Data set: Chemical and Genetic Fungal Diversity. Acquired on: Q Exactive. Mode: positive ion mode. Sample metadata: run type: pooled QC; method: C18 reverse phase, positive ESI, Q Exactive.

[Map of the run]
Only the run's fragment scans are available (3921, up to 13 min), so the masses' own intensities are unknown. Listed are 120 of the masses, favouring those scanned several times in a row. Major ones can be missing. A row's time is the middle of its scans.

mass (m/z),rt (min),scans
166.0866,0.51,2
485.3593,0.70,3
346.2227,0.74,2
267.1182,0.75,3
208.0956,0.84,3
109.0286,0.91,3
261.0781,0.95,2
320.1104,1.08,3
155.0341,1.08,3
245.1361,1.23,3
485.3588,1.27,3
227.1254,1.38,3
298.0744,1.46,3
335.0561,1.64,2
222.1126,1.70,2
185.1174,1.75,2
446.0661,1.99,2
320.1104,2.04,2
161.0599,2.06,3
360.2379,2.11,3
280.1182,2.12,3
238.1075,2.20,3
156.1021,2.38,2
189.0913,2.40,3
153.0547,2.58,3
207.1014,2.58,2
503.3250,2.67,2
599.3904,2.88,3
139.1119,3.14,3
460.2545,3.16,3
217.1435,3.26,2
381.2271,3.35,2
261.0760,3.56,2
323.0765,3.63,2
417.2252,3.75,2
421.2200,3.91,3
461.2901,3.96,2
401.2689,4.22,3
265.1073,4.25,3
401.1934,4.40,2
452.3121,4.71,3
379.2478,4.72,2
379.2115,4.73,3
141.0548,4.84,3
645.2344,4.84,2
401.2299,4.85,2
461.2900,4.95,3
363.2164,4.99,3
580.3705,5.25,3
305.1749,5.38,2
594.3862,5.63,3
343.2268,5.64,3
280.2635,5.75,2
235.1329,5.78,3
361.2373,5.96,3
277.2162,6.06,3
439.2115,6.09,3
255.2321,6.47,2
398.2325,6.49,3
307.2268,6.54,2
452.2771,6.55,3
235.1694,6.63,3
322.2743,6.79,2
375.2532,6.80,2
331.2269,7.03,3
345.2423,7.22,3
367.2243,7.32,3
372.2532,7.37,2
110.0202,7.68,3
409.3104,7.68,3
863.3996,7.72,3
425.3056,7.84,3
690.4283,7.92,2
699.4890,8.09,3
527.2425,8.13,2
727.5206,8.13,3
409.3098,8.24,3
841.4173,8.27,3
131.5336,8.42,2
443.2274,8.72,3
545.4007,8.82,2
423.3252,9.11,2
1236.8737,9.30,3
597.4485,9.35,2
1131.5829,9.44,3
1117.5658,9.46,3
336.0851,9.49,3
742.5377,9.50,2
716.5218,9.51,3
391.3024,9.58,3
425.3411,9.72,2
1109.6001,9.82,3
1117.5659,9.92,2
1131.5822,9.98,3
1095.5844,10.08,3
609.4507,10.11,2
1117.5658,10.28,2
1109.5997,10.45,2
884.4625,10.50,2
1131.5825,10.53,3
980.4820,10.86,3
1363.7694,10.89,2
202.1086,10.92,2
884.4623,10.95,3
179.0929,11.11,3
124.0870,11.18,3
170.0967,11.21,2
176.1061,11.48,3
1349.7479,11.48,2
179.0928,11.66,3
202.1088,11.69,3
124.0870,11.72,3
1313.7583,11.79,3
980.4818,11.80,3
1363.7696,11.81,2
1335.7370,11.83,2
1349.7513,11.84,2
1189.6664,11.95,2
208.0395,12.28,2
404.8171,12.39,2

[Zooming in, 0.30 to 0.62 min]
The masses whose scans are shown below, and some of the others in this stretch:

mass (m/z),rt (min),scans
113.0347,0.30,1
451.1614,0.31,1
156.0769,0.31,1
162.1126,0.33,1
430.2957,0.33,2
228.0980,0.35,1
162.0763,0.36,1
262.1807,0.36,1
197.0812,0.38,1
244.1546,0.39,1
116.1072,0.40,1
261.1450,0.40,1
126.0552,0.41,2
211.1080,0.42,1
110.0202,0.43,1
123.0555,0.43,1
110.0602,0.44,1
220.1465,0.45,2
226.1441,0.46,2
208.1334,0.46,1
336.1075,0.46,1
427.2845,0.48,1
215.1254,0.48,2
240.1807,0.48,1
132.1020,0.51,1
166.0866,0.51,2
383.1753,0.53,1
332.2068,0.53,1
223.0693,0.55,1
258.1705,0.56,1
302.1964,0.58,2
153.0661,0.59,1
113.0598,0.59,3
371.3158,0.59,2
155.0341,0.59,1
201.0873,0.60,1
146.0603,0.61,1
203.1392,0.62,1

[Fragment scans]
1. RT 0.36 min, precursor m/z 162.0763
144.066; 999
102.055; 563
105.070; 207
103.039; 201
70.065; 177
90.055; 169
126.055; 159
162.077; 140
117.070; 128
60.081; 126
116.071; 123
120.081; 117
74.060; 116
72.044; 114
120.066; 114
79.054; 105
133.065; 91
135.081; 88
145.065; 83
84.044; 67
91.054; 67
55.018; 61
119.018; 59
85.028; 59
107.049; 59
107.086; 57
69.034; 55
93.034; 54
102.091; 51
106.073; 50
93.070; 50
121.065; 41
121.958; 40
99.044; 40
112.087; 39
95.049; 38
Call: Ion C6H12NO4+, likely [M+H]+ of C6H11NO4; structure open.
Peaks:
- 162.077 C6H12NO4+ (precursor)
- 144.066 C6H10NO3+ (H2O lost)
- 126.055 C6H8NO2+ (2 H2O lost)
- 120.066 C4H10NO3+ (C2H2O lost)
- 116.071 C5H10NO2+ (CH2O2 lost)
- 103.039 C4H7O3+ (C2H5NO lost)
- 102.055 C4H8NO2+ (C2H4O2 lost)
- 99.044 C5H7O2+ (CH5NO2 lost)
- 90.055 C3H8NO2+ (C3H4O2 lost)
- 85.028 C4H5O2+ (C2H7NO2 lost)
- 84.044 C4H6NO+ (C2H6O3 lost)
- 74.060 C3H8NO+ (C3H4O3 lost)
- 72.044 C3H6NO+ (C3H6O3 lost)
- 70.065 C4H8N+ (C2H4O4 lost)
- 69.034 C4H5O+ (C2H7NO3 lost)
- 60.081 C3H10N+
- 55.018 C3H3O+

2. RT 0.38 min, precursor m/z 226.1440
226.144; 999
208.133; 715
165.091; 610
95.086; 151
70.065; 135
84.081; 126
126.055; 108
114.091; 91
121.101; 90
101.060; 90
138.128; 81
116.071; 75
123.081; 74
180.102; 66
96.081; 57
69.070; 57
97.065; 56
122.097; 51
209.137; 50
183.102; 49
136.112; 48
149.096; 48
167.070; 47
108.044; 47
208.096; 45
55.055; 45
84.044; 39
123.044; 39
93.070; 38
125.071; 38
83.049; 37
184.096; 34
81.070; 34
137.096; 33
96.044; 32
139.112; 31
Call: Ion formula C12H20NO3+; adduct and structure open.
Peaks:
- 226.144 C12H20NO3+ (precursor)
- 208.133 C12H18NO2+ (H2O lost)
- 183.102 C10H15O3+ (C2H5N lost)
- 180.102 C10H14NO2+ (C2H6O lost)
- 167.070 C9H11O3+ (C3H9N lost)
- 165.091 C10H13O2+ (C2H7NO lost)
- 149.096 C10H13O+ (C2H7NO2 lost)
- 139.112 C9H15O+ (C3H5NO2 lost)
- 138.128 C9H16N+ (C3H4O3 lost)
- 137.096 C9H13O+ (C3H7NO2 lost)
- 136.112 C9H14N+ (C3H6O3 lost)
- 126.055 C6H8NO2+
- 123.081 C8H11O+
- 123.044 C7H7O2+
- 122.097 C8H12N+
- 121.101 C9H13+
- 116.071 C5H10NO2+
- 114.091 C6H12NO+
- 108.044 C6H6NO+
- 101.060 C5H9O2+
- 97.065 C6H9O+
- 96.081 C6H10N+
- 96.044 C5H6NO+
- 95.086 C7H11+
- 93.070 C7H9+
- 84.081 C5H10N+
- 84.044 C4H6NO+
- 83.049 C5H7O+
- 81.070 C6H9+
- 70.065 C4H8N+
- 69.070 C5H9+
- 55.055 C4H7+

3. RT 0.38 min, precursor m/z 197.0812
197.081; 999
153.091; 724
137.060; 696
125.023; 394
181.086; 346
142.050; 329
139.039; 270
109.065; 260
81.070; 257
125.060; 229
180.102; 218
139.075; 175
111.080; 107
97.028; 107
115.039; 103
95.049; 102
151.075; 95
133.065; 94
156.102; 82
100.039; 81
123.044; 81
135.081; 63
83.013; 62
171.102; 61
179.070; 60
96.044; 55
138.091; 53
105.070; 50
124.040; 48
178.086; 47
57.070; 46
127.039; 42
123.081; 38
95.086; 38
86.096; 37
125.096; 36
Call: Ion formula C10H13O4+; adduct and structure open.
Peaks:
- 197.081 C10H13O4+ (precursor)
- 179.070 C10H11O3+ (H2O lost)
- 153.091 C9H13O2+ (CO2 lost)
- 151.075 C9H11O2+ (CH2O2 lost)
- 139.075 C8H11O2+ (C2H2O2 lost)
- 139.039 C7H7O3+ (C3H6O lost)
- 137.060 C8H9O2+ (C2H4O2 lost)
- 135.081 C9H11O+ (CH2O3 lost)
- 133.065 C9H9O+ (CH2O2 + H2O lost)
- 127.039 C6H7O3+ (C4H6O lost)
- 125.096 C8H13O+ (C2O3 lost)
- 125.060 C7H9O2+ (C3H4O2 lost)
- 125.023 C6H5O3+ (C4H8O lost)
- 123.081 C8H11O+ (C2H2O3 lost)
- 123.044 C7H7O2+ (C3H6O2 lost)
- 115.039 C5H7O3+ (C5H6O lost)
- 111.080 C7H11O+ (C3H2O3 lost)
- 109.065 C7H9O+ (C3H4O3 lost)
- 105.070 C8H9+ (C2H4O4 lost)
- 97.028 C5H5O2+
- 95.086 C7H11+
- 95.049 C6H7O+
- 83.013 C4H3O2+
- 81.070 C6H9+
- 57.070 C4H9+

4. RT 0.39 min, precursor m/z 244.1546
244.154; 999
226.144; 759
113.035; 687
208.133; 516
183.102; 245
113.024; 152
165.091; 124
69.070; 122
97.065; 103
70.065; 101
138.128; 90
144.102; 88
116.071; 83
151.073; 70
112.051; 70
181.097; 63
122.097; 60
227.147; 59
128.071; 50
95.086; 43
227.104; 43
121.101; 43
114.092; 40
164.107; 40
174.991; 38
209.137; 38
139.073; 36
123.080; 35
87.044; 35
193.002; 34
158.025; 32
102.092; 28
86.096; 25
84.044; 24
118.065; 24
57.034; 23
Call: Ion formula C12H22NO4+; adduct and structure open.
Peaks:
- 244.154 C12H22NO4+ (precursor)
- 226.144 C12H20NO3+ (H2O lost)
- 208.133 C12H18NO2+ (2 H2O lost)
- 183.102 C10H15O3+ (C2H7NO lost)
- 165.091 C10H13O2+
- 164.107 C10H14NO+
- 144.102 C7H14NO2+
- 138.128 C9H16N+
- 128.071 C6H10NO2+
- 123.080 C8H11O+
- 122.097 C8H12N+
- 121.101 C9H13+
- 116.071 C5H10NO2+
- 114.092 C6H12NO+
- 113.024 C5H5O3+
- 97.065 C6H9O+
- 95.086 C7H11+
- 87.044 C4H7O2+
- 70.065 C4H8N+
- 69.070 C5H9+

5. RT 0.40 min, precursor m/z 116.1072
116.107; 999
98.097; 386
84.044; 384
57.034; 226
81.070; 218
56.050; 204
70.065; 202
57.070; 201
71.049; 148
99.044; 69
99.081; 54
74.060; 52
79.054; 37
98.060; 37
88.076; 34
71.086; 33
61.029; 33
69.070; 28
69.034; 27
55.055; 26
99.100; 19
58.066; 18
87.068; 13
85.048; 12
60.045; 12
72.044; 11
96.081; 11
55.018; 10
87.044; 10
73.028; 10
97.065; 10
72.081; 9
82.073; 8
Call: Ion formula C6H14NO+; adduct and structure open. Possibly formed in the source.
Peaks:
- 116.107 C6H14NO+ (precursor)
- 99.081 C6H11O+ (NH3 lost)
- 98.097 C6H12N+ (H2O lost)
- 88.076 C4H10NO+ (C2H4 lost)
- 81.070 C6H9+ (H2O + NH3 lost)
- 74.060 C3H8NO+ (C3H6 lost)
- 71.086 C5H11+ (CH3NO lost)
- 71.049 C4H7O+ (C2H7N lost)
- 70.065 C4H8N+ (C2H6O lost)
- 69.070 C5H9+ (CH5NO lost)
- 58.066 C3H8N+ (C3H6O lost)
- 57.070 C4H9+ (C2H5NO lost)
- 57.034 C3H5O+ (C3H9N lost)
- 56.050 C3H6N+ (C3H8O lost)
- 55.055 C4H7+ (C2H7NO lost)

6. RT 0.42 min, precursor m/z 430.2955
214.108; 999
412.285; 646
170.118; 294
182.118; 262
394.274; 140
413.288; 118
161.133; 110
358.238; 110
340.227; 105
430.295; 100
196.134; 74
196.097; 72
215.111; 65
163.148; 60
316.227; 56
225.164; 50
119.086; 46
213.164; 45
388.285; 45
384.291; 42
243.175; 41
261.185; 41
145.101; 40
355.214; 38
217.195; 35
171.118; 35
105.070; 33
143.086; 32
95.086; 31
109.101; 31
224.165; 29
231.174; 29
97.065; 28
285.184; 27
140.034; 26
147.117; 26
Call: Level 2: C26H39NO4 | [M+H]+ | CC1CC(C)C2C(C=CC(C3(C)OC3C)C2C(=O)c2c(O)c(C(C)CC)n(C)c2O)C1.
Peaks:
- 430.295 C26H40NO4+ (precursor)
- 412.285 C26H38NO3+ (H2O lost)
- 394.274 C26H36NO2+ (2 H2O lost)
- 388.285 C24H38NO3+ (C2H2O lost)
- 384.291 C25H38NO2+ (CH2O2 lost)
- 358.238 C22H32NO3+ (C4H8O lost)
- 340.227 C22H30NO2+ (C4H10O2 lost)
- 316.227 C20H30NO2+
- 285.184 C19H25O2+
- 261.185 C17H25O2+
- 243.175 C17H23O+
- 231.174 C16H23O+
- 225.164 C17H21+
- 224.165 C13H22NO2+
- 217.195 C16H25+
- 214.108 C10H16NO4+
- 213.164 C16H21+
- 196.134 C11H18NO2+
- 196.097 C10H14NO3+
- 182.118 C10H16NO2+
- 171.118 C13H15+
- 170.118 C9H16NO2+
- 163.148 C12H19+
- 161.133 C12H17+
- 147.117 C11H15+
- 145.101 C11H13+
- 143.086 C11H11+
- 140.034 C6H6NO3+
- 119.086 C9H11+
- 109.101 C8H13+
- 105.070 C8H9+
- 97.065 C6H9O+
- 95.086 C7H11+

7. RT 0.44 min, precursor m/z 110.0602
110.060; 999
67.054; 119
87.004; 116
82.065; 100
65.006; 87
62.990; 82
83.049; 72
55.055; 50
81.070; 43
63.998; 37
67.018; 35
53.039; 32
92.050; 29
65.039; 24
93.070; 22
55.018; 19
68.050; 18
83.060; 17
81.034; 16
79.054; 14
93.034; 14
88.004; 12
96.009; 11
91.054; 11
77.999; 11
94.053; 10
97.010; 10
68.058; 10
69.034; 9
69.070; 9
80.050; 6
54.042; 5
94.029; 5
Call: Ion formula C6H8NO+; adduct and structure open.
Peaks:
- 110.060 C6H8NO+ (precursor)
- 94.029 C5H4NO+ (CH4 lost)
- 93.034 C6H5O+ (NH3 lost)
- 92.050 C6H6N+ (H2O lost)
- 83.049 C5H7O+ (HCN lost)
- 82.065 C5H8N+ (CO lost)
- 81.034 C5H5O+ (CH3N lost)
- 80.050 C5H6N+ (CH2O lost)
- 69.034 C4H5O+ (C2H3N lost)
- 68.050 C4H6N+ (C2H2O lost)
- 67.054 C5H7+ (HNCO lost)
- 67.018 C4H3O+ (C2H5N lost)
- 65.039 C5H5+ (CH3NO lost)
- 55.055 C4H7+ (C2HNO lost)
- 55.018 C3H3O+ (C3H5N lost)
- 53.039 C4H5+ (C2H3NO lost)

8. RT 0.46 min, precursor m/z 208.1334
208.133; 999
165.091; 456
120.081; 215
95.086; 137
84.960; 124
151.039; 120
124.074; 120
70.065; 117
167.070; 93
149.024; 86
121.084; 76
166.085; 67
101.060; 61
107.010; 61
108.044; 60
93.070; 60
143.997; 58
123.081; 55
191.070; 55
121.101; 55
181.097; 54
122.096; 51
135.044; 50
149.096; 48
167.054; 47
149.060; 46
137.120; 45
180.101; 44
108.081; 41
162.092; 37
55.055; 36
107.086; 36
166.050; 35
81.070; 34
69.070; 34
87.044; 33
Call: Ion formula C12H18NO2+; adduct and structure open.
Peaks:
- 208.133 C12H18NO2+ (precursor)
- 180.101 C10H14NO2+ (C2H4 lost)
- 165.091 C10H13O2+ (C2H5N lost)
- 162.092 C10H12NO+ (C2H6O lost)
- 149.096 C10H13O+ (C2H5NO lost)
- 149.060 C9H9O2+ (C3H9N lost)
- 135.044 C8H7O2+ (C4H11N lost)
- 123.081 C8H11O+ (C4H7NO lost)
- 122.096 C8H12N+ (C4H6O2 lost)
- 121.101 C9H13+ (C3H5NO2 lost)
- 120.081 C8H10N+ (C4H8O2 lost)
- 108.081 C7H10N+
- 108.044 C6H6NO+
- 107.086 C8H11+
- 101.060 C5H9O2+
- 95.086 C7H11+
- 93.070 C7H9+
- 87.044 C4H7O2+
- 81.070 C6H9+
- 70.065 C4H8N+
- 69.070 C5H9+
- 55.055 C4H7+

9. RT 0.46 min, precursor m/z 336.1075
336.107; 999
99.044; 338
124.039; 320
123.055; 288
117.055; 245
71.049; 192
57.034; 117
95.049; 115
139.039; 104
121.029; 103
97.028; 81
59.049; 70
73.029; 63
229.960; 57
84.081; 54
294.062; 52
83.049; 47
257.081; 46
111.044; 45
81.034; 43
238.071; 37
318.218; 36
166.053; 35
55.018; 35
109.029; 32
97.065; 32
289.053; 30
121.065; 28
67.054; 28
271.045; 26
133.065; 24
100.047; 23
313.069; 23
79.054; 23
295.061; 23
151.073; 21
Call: Ion formula C16H18NO7+; adduct and structure open.
Peaks:
- 336.107 C16H18NO7+ (precursor)
- 294.062 C13H12NO7+ (C3H6 lost)
- 257.081 C15H13O4+ (CH5NO3 lost)
- 238.071 C11H12NO5+ (C5H6O2 lost)
- 139.039 C7H7O3+
- 133.065 C9H9O+
- 124.039 C6H6NO2+
- 121.065 C8H9O+
- 121.029 C7H5O2+
- 117.055 C5H9O3+
- 111.044 C6H7O2+
- 109.029 C6H5O2+
- 99.044 C5H7O2+
- 97.065 C6H9O+
- 97.028 C5H5O2+
- 95.049 C6H7O+
- 84.081 C5H10N+
- 83.049 C5H7O+
- 81.034 C5H5O+
- 79.054 C6H7+
- 73.029 C3H5O2+
- 71.049 C4H7O+
- 67.054 C5H7+
- 59.049 C3H7O+
- 57.034 C3H5O+
- 55.018 C3H3O+

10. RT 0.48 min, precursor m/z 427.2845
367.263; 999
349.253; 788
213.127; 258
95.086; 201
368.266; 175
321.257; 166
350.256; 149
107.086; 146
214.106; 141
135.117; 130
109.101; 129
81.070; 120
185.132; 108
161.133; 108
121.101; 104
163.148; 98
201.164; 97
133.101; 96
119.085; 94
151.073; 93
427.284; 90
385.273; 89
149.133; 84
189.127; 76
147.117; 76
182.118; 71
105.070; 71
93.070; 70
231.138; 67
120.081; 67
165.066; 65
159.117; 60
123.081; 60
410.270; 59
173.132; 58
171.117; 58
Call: Ion formula C27H39O4+; adduct and structure open.
Peaks:
- 427.284 C27H39O4+ (precursor)
- 385.273 C25H37O3+ (C2H2O lost)
- 367.263 C25H35O2+ (C2H4O2 lost)
- 349.253 C25H33O+ (C2H6O3 lost)
- 321.257 C24H33+
- 231.138 C15H19O2+
- 213.127 C15H17O+
- 201.164 C15H21+
- 189.127 C13H17O+
- 185.132 C14H17+
- 173.132 C13H17+
- 171.117 C13H15+
- 163.148 C12H19+
- 161.133 C12H17+
- 159.117 C12H15+
- 149.133 C11H17+
- 147.117 C11H15+
- 135.117 C10H15+
- 133.101 C10H13+
- 123.081 C8H11O+
- 121.101 C9H13+
- 119.085 C9H11+
- 109.101 C8H13+
- 107.086 C8H11+
- 105.070 C8H9+
- 95.086 C7H11+
- 93.070 C7H9+
- 81.070 C6H9+

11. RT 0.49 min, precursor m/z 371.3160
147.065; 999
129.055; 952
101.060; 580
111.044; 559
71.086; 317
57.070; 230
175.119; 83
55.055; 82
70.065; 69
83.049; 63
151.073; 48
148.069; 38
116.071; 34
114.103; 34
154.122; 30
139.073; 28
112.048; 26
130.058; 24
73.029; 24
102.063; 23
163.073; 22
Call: [M+H]+ of Di(2-ethylhexyl) adipate (C22H42O4); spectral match. CCCCC(CC)COC(=O)CCCCC(=O)OCC(CC)CCCC.
Peaks:
- 147.065 C6H11O4+
- 129.055 C6H9O3+
- 111.044 C6H7O2+
- 101.060 C5H9O2+
- 83.049 C5H7O+
- 71.086 C5H11+
- 57.070 C4H9+
- 55.055 C4H7+

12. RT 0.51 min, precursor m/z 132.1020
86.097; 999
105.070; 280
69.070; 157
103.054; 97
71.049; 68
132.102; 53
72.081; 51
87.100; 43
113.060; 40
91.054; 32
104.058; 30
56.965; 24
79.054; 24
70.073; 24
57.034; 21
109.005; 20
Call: Ion formula C6H14NO2+; adduct and structure open. Possibly formed in the source.
Peaks:
- 132.102 C6H14NO2+ (precursor)
- 86.097 C5H12N+ (CH2O2 lost)
- 72.081 C4H10N+ (C2H4O2 lost)
- 71.049 C4H7O+ (C2H7NO lost)
- 69.070 C5H9+ (CH5NO2 lost)

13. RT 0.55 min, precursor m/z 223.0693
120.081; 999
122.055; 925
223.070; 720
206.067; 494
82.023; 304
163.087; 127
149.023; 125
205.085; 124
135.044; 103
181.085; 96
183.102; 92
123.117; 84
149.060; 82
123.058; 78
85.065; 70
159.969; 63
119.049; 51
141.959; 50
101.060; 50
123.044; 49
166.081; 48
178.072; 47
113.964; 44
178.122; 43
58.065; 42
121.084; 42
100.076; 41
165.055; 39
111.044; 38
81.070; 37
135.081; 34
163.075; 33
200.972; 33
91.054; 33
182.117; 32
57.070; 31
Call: Ion formula C8H12N2NaO4+; adduct and structure open. This ion alone may not settle the call.
Peaks:
- 223.070 C8H12N2NaO4+ (precursor)
- 206.067 C8H11N2NaO3+•
- 149.023 C8H5O3+
- 135.044 C8H7O2+
- 123.044 C7H7O2+
- 120.081 C8H10N+
- 119.049 C8H7O+
- 101.060 C5H9O2+
- 100.076 C5H10NO+
- 85.065 C5H9O+
- 58.065 C3H8N+

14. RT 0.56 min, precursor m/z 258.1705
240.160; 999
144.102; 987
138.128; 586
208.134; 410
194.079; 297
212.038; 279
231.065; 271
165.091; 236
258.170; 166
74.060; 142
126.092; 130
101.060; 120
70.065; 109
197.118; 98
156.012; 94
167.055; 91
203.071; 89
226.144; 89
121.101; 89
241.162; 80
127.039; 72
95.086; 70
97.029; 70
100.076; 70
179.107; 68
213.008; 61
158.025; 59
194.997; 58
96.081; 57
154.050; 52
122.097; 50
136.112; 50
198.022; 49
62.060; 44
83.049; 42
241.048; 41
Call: Ion C13H24NO4+, likely [M+H]+ of C13H23NO4; structure open.
Peaks:
- 258.170 C13H24NO4+ (precursor)
- 240.160 C13H22NO3+ (H2O lost)
- 226.144 C12H20NO3+ (CH4O lost)
- 208.134 C12H18NO2+
- 197.118 C11H17O3+ (C2H7NO lost)
- 179.107 C11H15O2+
- 165.091 C10H13O2+
- 144.102 C7H14NO2+
- 138.128 C9H16N+
- 136.112 C9H14N+
- 127.039 C6H7O3+
- 126.092 C7H12NO+
- 122.097 C8H12N+
- 121.101 C9H13+
- 101.060 C5H9O2+
- 100.076 C5H10NO+
- 97.029 C5H5O2+
- 96.081 C6H10N+
- 95.086 C7H11+
- 83.049 C5H7O+
- 74.060 C3H8NO+
- 70.065 C4H8N+
- 62.060 C2H8NO+

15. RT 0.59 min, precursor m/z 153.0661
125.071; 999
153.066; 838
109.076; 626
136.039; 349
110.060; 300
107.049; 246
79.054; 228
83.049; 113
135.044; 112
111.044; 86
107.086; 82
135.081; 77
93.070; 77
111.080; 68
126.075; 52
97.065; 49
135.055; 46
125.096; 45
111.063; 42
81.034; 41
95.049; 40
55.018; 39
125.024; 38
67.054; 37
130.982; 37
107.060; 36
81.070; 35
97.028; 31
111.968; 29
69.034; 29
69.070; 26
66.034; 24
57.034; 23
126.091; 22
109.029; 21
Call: Ion C7H9N2O2+, likely [M+H]+ of C7H8N2O2; structure open.
Peaks:
- 153.066 C7H9N2O2+ (precursor)
- 136.039 C7H6NO2+ (NH3 lost)
- 135.055 C7H7N2O+ (H2O lost)
- 125.071 C6H9N2O+ (CO lost)
- 111.044 C6H7O2+ (CH2N2 lost)
- 110.060 C6H8NO+ (HNCO lost)
- 109.076 C6H9N2+ (CO2 lost)
- 97.065 C6H9O+ (CN2O lost)
- 95.049 C6H7O+ (CH2N2O lost)
- 83.049 C5H7O+ (C2H2N2O lost)
- 81.034 C5H5O+ (C2H4N2O lost)
- 79.054 C6H7+ (CH2N2O2 lost)

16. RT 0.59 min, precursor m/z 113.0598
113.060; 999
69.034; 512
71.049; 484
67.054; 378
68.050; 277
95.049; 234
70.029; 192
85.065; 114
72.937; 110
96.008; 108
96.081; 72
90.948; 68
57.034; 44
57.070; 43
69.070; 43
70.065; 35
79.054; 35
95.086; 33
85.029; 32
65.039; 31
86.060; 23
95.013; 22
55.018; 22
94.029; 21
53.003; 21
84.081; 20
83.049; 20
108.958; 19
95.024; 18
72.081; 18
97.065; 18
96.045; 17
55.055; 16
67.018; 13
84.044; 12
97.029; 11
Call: Ion formula C6H9O2+; adduct and structure open.
Structure candidates for C6H10O3 [M+H-H2O]+, most likely first:
- (Hydroxyethyl)methacrylate, C=C(C)C(=O)OCCO (0.14)
- other (0.86)
Peaks:
- 113.060 C6H9O2+ (precursor)
- 95.049 C6H7O+ (H2O lost)
- 85.065 C5H9O+ (CO lost)
- 85.029 C4H5O2+ (C2H4 lost)
- 71.049 C4H7O+ (C2H2O lost)
- 69.070 C5H9+ (CO2 lost)
- 69.034 C4H5O+ (C2H4O lost)
- 67.054 C5H7+ (CH2O2 lost)
- 65.039 C5H5+ (CH4O2 lost)
- 57.070 C4H9+ (C2O2 lost)
- 57.034 C3H5O+ (C3H4O lost)
- 55.018 C3H3O+ (C3H6O lost)
- 53.003 C3HO+ (C3H8O lost)

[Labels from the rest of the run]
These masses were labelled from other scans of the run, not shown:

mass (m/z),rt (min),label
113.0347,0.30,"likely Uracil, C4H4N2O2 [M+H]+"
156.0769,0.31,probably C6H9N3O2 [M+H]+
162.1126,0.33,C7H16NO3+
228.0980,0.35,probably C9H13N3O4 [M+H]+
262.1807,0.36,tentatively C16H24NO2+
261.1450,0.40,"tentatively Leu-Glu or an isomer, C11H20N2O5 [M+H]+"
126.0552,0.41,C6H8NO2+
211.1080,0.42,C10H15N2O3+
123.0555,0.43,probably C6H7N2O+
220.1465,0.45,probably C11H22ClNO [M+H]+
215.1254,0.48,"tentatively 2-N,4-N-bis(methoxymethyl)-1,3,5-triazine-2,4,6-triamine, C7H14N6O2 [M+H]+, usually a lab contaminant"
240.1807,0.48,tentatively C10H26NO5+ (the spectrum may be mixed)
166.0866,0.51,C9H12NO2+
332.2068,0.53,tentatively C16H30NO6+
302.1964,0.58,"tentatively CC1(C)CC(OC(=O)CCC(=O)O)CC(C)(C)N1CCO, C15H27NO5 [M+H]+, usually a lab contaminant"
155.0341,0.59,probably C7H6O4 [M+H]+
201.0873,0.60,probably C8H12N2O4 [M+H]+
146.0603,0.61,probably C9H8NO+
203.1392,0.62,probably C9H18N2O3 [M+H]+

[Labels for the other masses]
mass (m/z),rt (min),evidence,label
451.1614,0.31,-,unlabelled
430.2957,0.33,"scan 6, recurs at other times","putatively CCC(C)c1c(O)c(C(=O)C2C3C(C)CC(C)CC3C=CC2C2(C)OC2C)c(O)n1C, C26H39NO4 [M+H]+ (perhaps background, or a peak's tail)"
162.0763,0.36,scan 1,probably C6H11NO4 [M+H]+
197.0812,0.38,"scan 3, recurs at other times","C10H13O4+ (perhaps background, or a peak's tail)"
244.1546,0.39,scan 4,C12H22NO4+
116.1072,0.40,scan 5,C6H14NO+
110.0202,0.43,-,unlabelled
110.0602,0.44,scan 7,C6H8NO+
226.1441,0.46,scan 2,C12H20NO3+
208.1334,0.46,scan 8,C12H18NO2+
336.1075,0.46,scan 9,C16H18NO7+
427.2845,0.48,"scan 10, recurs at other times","C27H39O4+ (perhaps background, or a peak's tail)"
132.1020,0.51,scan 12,C6H14NO2+
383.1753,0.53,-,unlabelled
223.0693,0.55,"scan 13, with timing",probably [M+Na]+ of the molecule that gives 201.0873 (C8H12N2O4)
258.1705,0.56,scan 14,probably C13H23NO4 [M+H]+
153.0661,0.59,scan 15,probably C7H8N2O2 [M+H]+
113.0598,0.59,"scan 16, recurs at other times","C6H9O2+ (perhaps background, or a peak's tail)"
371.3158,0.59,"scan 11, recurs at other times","putatively Di(2-ethylhexyl) adipate, C22H42O4 [M+H]+, usually a lab contaminant (perhaps background, or a peak's tail)"

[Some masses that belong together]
- At 0.60 min, 2 masses probably come from one molecule, C8H12N2O4: 201.0873 [M+H]+ and 223.0693 [M+Na]+.